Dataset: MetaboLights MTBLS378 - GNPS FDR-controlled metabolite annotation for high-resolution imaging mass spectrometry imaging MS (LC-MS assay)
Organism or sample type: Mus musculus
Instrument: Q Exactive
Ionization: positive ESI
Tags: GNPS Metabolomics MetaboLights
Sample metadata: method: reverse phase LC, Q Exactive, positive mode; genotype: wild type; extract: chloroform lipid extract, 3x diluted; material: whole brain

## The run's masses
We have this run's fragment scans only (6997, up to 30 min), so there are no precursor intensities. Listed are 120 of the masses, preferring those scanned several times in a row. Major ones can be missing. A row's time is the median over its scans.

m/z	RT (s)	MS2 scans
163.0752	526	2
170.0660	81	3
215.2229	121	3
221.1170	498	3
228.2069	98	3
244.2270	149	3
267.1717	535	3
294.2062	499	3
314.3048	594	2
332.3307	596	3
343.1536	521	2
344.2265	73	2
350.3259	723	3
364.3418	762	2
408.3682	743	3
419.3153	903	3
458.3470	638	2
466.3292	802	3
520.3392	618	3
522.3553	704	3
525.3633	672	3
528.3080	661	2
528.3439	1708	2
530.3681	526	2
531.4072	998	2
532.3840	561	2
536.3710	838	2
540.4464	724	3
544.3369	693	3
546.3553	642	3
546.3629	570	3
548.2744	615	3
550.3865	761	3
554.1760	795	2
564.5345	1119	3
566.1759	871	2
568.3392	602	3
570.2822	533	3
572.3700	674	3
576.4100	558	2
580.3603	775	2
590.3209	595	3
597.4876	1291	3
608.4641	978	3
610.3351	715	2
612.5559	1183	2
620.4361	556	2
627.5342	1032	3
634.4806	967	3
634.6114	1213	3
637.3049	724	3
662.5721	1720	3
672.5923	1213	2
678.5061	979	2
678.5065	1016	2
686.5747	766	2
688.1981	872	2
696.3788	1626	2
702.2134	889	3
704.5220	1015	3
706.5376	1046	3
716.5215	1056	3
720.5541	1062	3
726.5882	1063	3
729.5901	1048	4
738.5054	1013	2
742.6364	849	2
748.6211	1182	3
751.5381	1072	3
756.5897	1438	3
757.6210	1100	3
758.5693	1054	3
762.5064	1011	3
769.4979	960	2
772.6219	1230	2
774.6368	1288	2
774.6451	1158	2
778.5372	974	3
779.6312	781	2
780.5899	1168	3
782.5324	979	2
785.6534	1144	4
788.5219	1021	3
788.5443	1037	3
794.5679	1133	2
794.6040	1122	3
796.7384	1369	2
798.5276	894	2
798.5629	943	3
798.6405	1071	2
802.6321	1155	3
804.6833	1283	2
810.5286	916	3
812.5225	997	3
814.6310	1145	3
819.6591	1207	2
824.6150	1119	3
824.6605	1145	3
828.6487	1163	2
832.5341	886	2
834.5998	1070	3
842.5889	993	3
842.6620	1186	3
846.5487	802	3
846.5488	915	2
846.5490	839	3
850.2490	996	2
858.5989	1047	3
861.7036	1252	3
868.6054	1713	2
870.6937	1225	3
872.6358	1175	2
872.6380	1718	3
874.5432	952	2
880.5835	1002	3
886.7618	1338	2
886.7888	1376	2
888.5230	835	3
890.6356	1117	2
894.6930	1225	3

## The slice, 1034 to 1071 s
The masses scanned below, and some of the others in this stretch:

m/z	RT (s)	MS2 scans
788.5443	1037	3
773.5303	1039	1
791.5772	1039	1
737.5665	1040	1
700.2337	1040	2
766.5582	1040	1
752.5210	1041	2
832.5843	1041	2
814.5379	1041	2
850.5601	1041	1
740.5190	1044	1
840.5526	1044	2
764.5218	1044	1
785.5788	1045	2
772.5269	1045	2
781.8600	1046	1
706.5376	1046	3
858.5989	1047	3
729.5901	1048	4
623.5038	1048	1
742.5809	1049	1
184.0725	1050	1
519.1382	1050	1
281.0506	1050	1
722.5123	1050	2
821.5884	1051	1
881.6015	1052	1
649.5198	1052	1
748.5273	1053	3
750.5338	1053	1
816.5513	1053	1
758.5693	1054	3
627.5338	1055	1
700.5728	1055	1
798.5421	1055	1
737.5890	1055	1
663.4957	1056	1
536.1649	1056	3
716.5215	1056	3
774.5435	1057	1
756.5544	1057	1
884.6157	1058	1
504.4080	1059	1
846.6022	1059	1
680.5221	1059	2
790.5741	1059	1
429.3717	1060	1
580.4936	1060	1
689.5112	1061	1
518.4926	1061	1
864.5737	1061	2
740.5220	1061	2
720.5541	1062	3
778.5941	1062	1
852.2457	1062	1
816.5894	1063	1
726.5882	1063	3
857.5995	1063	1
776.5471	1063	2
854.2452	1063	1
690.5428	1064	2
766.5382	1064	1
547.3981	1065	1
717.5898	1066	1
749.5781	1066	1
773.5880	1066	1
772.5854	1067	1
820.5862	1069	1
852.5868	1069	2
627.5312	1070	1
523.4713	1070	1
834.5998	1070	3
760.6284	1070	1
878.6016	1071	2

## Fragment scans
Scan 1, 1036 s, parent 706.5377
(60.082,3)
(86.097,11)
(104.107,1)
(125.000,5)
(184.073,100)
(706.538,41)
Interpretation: Level 3: PC 30:0 | C38H76NO8P | [M+H]+. Sum composition; the individual chains are not resolved.
Peak formulas, by exact mass: 86.097 = C5H12N+; 125.000 = C2H6O4P+; 706.538 = precursor

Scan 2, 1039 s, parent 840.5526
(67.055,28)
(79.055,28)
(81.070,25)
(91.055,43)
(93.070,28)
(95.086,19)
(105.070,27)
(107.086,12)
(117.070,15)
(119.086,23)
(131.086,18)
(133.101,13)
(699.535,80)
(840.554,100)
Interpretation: [M+H]+ of PE 44:10, C49H78NO8P (rule-based lipid annotation).
Peak formulas, by exact mass: 67.055 = C5H7+; 79.055 = C6H7+; 81.070 = C6H9+; 91.055 = C7H7+; 93.070 = C7H9+; 95.086 = C7H11+; 105.070 = C8H9+; 107.086 = C8H11+; 117.070 = C9H9+; 119.086 = C9H11+; 131.086 = C10H11+; 133.101 = C10H13+; 840.554 = precursor

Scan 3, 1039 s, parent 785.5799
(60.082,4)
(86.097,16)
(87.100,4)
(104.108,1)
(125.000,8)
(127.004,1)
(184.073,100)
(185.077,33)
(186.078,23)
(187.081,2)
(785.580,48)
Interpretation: A weak lead: PE 38:4, C43H78NO8P, [M+NH4]+. This ion alone may not settle the call.
Peak formulas, by exact mass: 60.082 = C3H10N+; 86.097 = C5H12N+; 125.000 = C2H6O4P+; 785.580 = precursor

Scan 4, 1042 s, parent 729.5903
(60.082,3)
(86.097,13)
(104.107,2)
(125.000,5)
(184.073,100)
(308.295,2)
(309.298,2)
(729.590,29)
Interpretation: sphingomyelin; SM 36:2;O2; C41H81N2O6P; [M+H]+. Only the total of carbons and double bonds is known.
Peak formulas, by exact mass: 86.097 = C5H12N+; 125.000 = C2H6O4P+; 729.590 = precursor

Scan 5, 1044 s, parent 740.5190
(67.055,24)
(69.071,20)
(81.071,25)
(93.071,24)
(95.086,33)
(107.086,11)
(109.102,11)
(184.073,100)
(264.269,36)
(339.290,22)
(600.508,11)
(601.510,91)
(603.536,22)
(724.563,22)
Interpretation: Ion formula probably C39H76NNaO8P+. This ion alone may not settle the call.
Peak formulas, by exact mass: 67.055 = C5H7+; 69.071 = C5H9+; 81.071 = C6H9+; 93.071 = C7H9+; 95.086 = C7H11+; 107.086 = C8H11+; 109.102 = C8H13+; 264.269 = C18H34N+; 603.536 = C37H72NaO4+ loss of C2H4NO4P

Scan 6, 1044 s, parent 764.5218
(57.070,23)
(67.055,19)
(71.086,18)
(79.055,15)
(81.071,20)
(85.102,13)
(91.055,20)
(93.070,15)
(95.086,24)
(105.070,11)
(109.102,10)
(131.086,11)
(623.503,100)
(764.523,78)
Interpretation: Level 3: PE 38:6 | C43H74NO8P | [M+H]+.
Peak formulas, by exact mass: 57.070 = C4H9+; 67.055 = C5H7+; 71.086 = C5H11+; 79.055 = C6H7+; 81.071 = C6H9+; 85.102 = C6H13+; 91.055 = C7H7+; 93.070 = C7H9+; 95.086 = C7H11+; 105.070 = C8H9+; 109.102 = C8H13+; 131.086 = C10H11+; 764.523 = precursor

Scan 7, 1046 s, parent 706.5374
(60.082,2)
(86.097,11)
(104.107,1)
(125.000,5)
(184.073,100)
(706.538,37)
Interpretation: [M+H]+ of PC 30:0, C38H76NO8P (rule-based lipid annotation).
Peak formulas, by exact mass: 86.097 = C5H12N+; 125.000 = C2H6O4P+; 706.538 = precursor

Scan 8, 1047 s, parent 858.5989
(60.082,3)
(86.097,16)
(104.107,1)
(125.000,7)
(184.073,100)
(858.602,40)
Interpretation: Level 3: PC 42:8 | C50H84NO8P | [M+H]+.
Peak formulas, by exact mass: 86.097 = C5H12N+; 125.000 = C2H6O4P+; 858.602 = precursor

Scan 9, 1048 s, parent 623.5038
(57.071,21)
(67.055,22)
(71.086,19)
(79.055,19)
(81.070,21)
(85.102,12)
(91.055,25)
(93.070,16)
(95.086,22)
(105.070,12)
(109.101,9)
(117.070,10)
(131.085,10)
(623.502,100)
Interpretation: Candidate ion formulas, none certain: C41H67O4+, score 0.80. Assuming C41H67O4+: fragments: 131.085 C10H11+, 117.070 C9H9+, 109.101 C8H13+, 105.070 C8H9+, 95.086 C7H11+, 93.070 C7H9+, 91.055 C7H7+, 85.102 C6H13+, 81.070 C6H9+, 79.055 C6H7+, 71.086 C5H11+, 67.055 C5H7+, 57.071 C4H9+.

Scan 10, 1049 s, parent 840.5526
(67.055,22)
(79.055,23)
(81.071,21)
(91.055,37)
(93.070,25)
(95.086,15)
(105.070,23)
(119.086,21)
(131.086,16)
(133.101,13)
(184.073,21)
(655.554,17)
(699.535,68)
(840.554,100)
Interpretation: Ion formula C49H79NO8P+; adduct and structure open. Class: Glycerophospholipids.
Peak formulas, by exact mass: 67.055 = C5H7+; 79.055 = C6H7+; 81.071 = C6H9+; 91.055 = C7H7+; 93.070 = C7H9+; 95.086 = C7H11+; 105.070 = C8H9+; 119.086 = C9H11+; 131.086 = C10H11+; 133.101 = C10H13+; 840.554 = precursor

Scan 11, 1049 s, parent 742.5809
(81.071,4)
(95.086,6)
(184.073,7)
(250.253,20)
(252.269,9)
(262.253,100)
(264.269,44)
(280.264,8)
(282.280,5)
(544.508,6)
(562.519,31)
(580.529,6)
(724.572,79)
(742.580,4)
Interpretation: A weak lead: HexCer 36:2;O3, C42H79NO9, [M+H]+.
Peak formulas, by exact mass: 81.071 = C6H9+; 95.086 = C7H11+; 250.253 = C17H32N+; 252.269 = C17H34N+; 262.253 = C18H32N+; 264.269 = C18H34N+; 280.264 = C18H34NO+; 282.280 = C18H36NO+; 562.519 = C36H68NO3+ loss of C6H12O6; 724.572 = C42H78NO8+ loss of H2O; 742.580 = precursor

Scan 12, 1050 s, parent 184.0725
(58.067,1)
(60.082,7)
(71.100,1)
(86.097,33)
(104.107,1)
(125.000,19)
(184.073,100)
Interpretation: Ion formula C5H15NO4P+; adduct and structure open.
Ranked candidates for C5H14NO4P [M]+: Phosphocholine, C[N+](C)(C)CCOP(=O)([O-])O: 48%; none of these: 52%
Peak formulas, by exact mass: 60.082 = C3H10N+ loss of C2H5O4P; 86.097 = C5H12N+ loss of H3PO4; 125.000 = C2H6O4P+ loss of C3H9N

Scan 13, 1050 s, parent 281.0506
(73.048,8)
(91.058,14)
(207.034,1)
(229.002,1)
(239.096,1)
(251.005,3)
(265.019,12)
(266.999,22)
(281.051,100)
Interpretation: Likely siloxane background ion.

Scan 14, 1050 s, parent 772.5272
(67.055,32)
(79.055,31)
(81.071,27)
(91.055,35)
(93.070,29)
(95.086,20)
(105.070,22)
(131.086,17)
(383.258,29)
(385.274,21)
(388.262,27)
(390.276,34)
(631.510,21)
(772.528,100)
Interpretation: Ion formula C45H75NO7P+; adduct and structure open.
Peak formulas, by exact mass: 67.055 = C5H7+; 79.055 = C6H7+; 81.071 = C6H9+; 91.055 = C7H7+; 93.070 = C7H9+; 95.086 = C7H11+; 105.070 = C8H9+; 131.086 = C10H11+; 388.262 = C20H39NO4P+; 772.528 = precursor

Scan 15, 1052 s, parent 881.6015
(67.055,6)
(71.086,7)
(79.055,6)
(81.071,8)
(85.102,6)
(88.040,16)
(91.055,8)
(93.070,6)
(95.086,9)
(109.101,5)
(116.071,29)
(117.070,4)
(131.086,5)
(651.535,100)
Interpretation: Ion formula probably C48H86N2O10P+. This ion alone may not settle the call.
Peak formulas, by exact mass: 67.055 = C5H7+; 71.086 = C5H11+; 79.055 = C6H7+; 81.071 = C6H9+; 85.102 = C6H13+; 88.040 = C3H6NO2+; 91.055 = C7H7+; 93.070 = C7H9+; 95.086 = C7H11+; 109.101 = C8H13+; 116.071 = C5H10NO2+; 117.070 = C9H9+; 131.086 = C10H11+

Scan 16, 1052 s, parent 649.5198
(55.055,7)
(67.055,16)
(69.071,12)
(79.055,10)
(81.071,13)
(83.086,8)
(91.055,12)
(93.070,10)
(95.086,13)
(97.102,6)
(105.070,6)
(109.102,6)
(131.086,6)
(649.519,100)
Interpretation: Likely formula C43H70O5 ([M+H-H2O]+, ion C43H69O4+). Class: Glycerolipids.
Peak formulas, by exact mass: 55.055 = C4H7+; 67.055 = C5H7+; 69.071 = C5H9+; 79.055 = C6H7+; 81.071 = C6H9+; 83.086 = C6H11+; 91.055 = C7H7+; 93.070 = C7H9+; 95.086 = C7H11+; 97.102 = C7H13+; 105.070 = C8H9+; 109.102 = C8H13+; 131.086 = C10H11+; 649.519 = precursor

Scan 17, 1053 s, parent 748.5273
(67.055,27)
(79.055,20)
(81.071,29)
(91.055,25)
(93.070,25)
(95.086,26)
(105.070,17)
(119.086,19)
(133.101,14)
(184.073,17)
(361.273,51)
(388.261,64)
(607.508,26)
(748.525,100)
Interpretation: Small ions: 133.101 C10H13+, 119.086 C9H11+, 105.070 C8H9+, 95.086 C7H11+, 93.070 C7H9+, 91.055 C7H7+, 81.071 C6H9+, 79.055 C6H7+, 67.055 C5H7+.

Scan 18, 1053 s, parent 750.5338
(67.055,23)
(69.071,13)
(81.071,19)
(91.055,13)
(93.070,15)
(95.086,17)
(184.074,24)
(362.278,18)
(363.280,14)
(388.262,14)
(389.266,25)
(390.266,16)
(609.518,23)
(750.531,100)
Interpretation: Ion formula C43H75NO7P+; adduct and structure open. What was isolated is the M+2 isotope of that ion.

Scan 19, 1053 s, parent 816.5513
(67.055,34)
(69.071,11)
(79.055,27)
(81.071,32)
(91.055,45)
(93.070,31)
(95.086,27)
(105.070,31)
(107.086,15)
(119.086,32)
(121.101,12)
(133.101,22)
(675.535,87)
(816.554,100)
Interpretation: Ion formula C47H79NO8P+; adduct and structure open.
Peak formulas, by exact mass: 67.055 = C5H7+; 69.071 = C5H9+; 79.055 = C6H7+; 81.071 = C6H9+; 91.055 = C7H7+; 93.070 = C7H9+; 95.086 = C7H11+; 105.070 = C8H9+; 107.086 = C8H11+; 119.086 = C9H11+; 121.101 = C9H13+; 133.101 = C10H13+; 816.554 = precursor

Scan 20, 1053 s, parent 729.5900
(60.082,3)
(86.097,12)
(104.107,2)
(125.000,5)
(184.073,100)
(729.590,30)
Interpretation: SM 36:2;O2, C41H81N2O6P, [M+H]+; sphingomyelin by its class-specific fragments. Sum composition; the individual chains are not resolved.
Peak formulas, by exact mass: 86.097 = C5H12N+; 125.000 = C2H6O4P+; 729.590 = precursor

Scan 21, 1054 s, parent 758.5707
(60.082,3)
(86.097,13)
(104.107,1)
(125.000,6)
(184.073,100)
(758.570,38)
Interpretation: Lipid: PC 34:2 (C42H80NO8P, [M+H]+). Only the total of carbons and double bonds is known.
Peak formulas, by exact mass: 86.097 = C5H12N+; 125.000 = C2H6O4P+; 758.570 = precursor

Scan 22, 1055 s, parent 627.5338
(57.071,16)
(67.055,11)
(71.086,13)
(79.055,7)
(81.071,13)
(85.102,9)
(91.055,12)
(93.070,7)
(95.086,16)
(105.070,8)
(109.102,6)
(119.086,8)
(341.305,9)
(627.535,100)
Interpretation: Ion formula probably C41H71O4+.
Peak formulas, by exact mass: 57.071 = C4H9+; 67.055 = C5H7+; 71.086 = C5H11+; 79.055 = C6H7+; 81.071 = C6H9+; 85.102 = C6H13+; 91.055 = C7H7+; 93.070 = C7H9+; 95.086 = C7H11+; 105.070 = C8H9+; 109.102 = C8H13+; 119.086 = C9H11+; 627.535 = precursor

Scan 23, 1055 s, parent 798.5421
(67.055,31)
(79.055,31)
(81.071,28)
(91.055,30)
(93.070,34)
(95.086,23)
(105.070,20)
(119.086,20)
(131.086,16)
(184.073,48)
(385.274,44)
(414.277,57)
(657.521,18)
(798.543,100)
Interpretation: Small ions: 131.086 C10H11+, 119.086 C9H11+, 105.070 C8H9+, 95.086 C7H11+, 93.070 C7H9+, 91.055 C7H7+, 81.071 C6H9+, 79.055 C6H7+, 67.055 C5H7+.

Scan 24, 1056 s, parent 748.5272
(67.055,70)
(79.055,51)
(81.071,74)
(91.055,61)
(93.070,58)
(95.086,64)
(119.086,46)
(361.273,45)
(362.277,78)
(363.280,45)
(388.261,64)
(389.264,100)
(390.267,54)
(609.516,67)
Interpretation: Ion formula probably C43H75NO7P+.
Peak formulas, by exact mass: 67.055 = C5H7+; 79.055 = C6H7+; 81.071 = C6H9+; 91.055 = C7H7+; 93.070 = C7H9+; 95.086 = C7H11+; 119.086 = C9H11+; 388.261 = C24H36O4+•; 609.516 = C40H67NO3+•

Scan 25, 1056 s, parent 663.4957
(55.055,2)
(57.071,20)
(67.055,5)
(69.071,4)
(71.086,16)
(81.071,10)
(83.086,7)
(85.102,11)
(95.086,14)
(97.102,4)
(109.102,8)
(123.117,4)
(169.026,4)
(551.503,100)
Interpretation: [M+H]+ of C36H71O8P; probably CCCCCCCCCCCCCCCC(=O)OCC(COP(=O)(O)OC)OC(=O)CCCCCCCCCCCCCCC or a near isomer. Class: Glycerophospholipids.
Peak formulas, by exact mass: 57.071 = C4H9+; 67.055 = C5H7+; 69.071 = C5H9+; 71.086 = C5H11+; 81.071 = C6H9+; 83.086 = C6H11+; 85.102 = C6H13+; 95.086 = C7H11+; 109.102 = C8H13+; 169.026 = C4H10O5P+; 551.503 = C35H67O4+ loss of CH5O4P

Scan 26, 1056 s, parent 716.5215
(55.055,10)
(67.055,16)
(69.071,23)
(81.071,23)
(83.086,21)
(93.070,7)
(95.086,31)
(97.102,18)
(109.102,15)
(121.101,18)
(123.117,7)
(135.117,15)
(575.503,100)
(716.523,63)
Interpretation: PE 34:2, C39H74NO8P, [M+H]+; phosphatidylethanolamine by its class-specific fragments. Only the total of carbons and double bonds is known.
Peak formulas, by exact mass: 55.055 = C4H7+; 67.055 = C5H7+; 69.071 = C5H9+; 81.071 = C6H9+; 83.086 = C6H11+; 93.070 = C7H9+; 95.086 = C7H11+; 97.102 = C7H13+; 109.102 = C8H13+; 121.101 = C9H13+; 123.117 = C9H15+; 135.117 = C10H15+; 716.523 = precursor

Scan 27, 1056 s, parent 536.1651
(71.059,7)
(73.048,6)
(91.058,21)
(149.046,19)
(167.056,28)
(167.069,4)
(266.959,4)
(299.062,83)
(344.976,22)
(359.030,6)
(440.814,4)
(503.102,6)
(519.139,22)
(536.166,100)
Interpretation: Likely siloxane background ion.

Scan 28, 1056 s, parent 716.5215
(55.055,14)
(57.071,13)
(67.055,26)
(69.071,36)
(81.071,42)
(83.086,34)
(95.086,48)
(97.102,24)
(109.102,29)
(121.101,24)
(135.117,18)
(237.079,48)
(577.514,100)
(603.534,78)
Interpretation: Ion formula C39H75NO8P+; adduct and structure open. Class: Glycerophospholipids.
Peak formulas, by exact mass: 55.055 = C4H7+; 57.071 = C4H9+; 67.055 = C5H7+; 69.071 = C5H9+; 81.071 = C6H9+; 83.086 = C6H11+; 95.086 = C7H11+; 97.102 = C7H13+; 109.102 = C8H13+; 121.101 = C9H13+; 135.117 = C10H15+; 237.079 = C15H11NO2+•

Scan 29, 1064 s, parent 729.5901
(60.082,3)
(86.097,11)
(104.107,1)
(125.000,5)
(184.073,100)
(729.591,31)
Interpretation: [M+H]+ of SM 36:2;O2, C41H81N2O6P (rule-based lipid annotation).
Peak formulas, by exact mass: 86.097 = C5H12N+; 125.000 = C2H6O4P+; 729.591 = precursor

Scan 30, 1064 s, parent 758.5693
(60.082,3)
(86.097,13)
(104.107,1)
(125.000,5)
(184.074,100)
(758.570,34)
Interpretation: phosphatidylcholine; PC 34:2; C42H80NO8P; [M+H]+.
Peak formulas, by exact mass: 86.097 = C5H12N+; 125.000 = C2H6O4P+; 758.570 = precursor

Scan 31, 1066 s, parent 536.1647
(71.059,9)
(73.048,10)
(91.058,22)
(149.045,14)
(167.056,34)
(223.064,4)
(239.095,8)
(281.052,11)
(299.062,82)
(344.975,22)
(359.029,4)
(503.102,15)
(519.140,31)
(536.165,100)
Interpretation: Mass differences fit NH3 to 519.140. Small ions: 149.045 C5H9O5+.

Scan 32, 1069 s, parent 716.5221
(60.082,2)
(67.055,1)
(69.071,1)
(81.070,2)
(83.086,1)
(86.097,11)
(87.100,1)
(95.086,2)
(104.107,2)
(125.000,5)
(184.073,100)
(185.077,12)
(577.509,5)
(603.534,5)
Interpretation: Ion formula C39H75NO8P+; adduct and structure open.
Peak formulas, by exact mass: 86.097 = C5H12N+; 125.000 = C2H6O4P+

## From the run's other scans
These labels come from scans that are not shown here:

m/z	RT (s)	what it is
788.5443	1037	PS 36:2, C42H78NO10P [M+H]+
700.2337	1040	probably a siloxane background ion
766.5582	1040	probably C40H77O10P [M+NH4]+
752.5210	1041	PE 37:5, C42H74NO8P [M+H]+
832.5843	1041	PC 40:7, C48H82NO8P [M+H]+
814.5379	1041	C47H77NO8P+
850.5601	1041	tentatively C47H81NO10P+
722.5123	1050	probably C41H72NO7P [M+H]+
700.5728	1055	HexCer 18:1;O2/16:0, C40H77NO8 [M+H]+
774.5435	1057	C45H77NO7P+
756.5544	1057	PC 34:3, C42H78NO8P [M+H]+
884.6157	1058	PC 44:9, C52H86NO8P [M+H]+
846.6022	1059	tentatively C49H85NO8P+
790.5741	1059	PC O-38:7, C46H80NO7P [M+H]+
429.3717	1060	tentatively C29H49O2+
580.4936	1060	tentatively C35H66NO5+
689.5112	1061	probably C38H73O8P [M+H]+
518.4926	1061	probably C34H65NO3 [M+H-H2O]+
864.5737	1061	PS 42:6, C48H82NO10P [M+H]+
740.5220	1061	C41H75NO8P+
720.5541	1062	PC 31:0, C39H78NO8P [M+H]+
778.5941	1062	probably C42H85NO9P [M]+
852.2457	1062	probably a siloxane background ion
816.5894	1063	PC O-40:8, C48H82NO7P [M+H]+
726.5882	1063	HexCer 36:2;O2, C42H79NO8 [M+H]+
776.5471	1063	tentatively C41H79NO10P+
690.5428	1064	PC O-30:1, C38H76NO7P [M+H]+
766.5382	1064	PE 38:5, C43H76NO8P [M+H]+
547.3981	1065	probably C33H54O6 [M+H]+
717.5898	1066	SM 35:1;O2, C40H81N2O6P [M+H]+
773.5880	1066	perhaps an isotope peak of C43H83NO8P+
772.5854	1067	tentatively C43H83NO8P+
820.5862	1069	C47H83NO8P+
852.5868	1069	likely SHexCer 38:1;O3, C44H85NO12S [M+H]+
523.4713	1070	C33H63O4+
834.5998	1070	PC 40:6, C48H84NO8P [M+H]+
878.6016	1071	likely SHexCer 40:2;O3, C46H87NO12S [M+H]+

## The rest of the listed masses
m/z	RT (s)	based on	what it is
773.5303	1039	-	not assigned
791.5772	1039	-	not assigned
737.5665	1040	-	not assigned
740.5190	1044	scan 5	tentatively C39H76NNaO8P+
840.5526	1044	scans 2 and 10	PE 44:10, C49H78NO8P [M+H]+
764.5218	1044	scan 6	PE 38:6, C43H74NO8P [M+H]+
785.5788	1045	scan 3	tentatively PE 38:4, C43H78NO8P [M+NH4]+
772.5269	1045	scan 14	C45H75NO7P+
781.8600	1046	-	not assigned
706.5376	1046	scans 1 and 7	PC 30:0, C38H76NO8P [M+H]+
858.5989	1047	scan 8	PC 42:8, C50H84NO8P [M+H]+
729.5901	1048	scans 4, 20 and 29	SM 36:2;O2, C41H81N2O6P [M+H]+
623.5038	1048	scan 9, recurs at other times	not assigned (perhaps background, or a peak's tail)
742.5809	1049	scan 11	tentatively HexCer 36:2;O3, C42H79NO9 [M+H]+
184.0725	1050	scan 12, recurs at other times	C5H15NO4P+ (perhaps background, or a peak's tail)
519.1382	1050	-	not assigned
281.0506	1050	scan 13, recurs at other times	probably a siloxane background ion (perhaps background, or a peak's tail)
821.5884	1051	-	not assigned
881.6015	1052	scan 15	tentatively C48H86N2O10P+
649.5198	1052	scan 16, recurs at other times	probably C43H70O5 [M+H-H2O]+ (perhaps background, or a peak's tail)
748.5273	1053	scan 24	tentatively C43H75NO7P+
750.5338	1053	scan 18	perhaps an isotope peak of C43H75NO7P+
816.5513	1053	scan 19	C47H79NO8P+
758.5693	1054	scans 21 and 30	PC 34:2, C42H80NO8P [M+H]+
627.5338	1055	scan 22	tentatively C41H71O4+
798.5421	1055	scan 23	not assigned
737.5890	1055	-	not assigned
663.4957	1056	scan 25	likely CCCCCCCCCCCCCCCC(=O)OCC(COP(=O)(O)OC)OC(=O)CCCCCCCCCCCCCCC or an isomer, C36H71O8P [M+H]+
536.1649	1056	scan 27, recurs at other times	probably a siloxane background ion (perhaps background, or a peak's tail)
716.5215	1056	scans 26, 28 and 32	PE 34:2, C39H74NO8P [M+H]+
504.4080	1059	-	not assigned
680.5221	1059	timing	probably [M+NH4]+ of the molecule that gives 663.4957 (C36H71O8P)
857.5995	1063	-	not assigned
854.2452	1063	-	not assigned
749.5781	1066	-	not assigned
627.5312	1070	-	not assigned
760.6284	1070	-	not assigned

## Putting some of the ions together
- At 1056 s, 2 masses probably come from one molecule, likely CCCCCCCCCCCCCCCC(=O)OCC(COP(=O)(O)OC)OC(=O)CCCCCCCCCCCCCCC or an isomer (C36H71O8P): 663.4957 [M+H]+ and 680.5221 [M+NH4]+.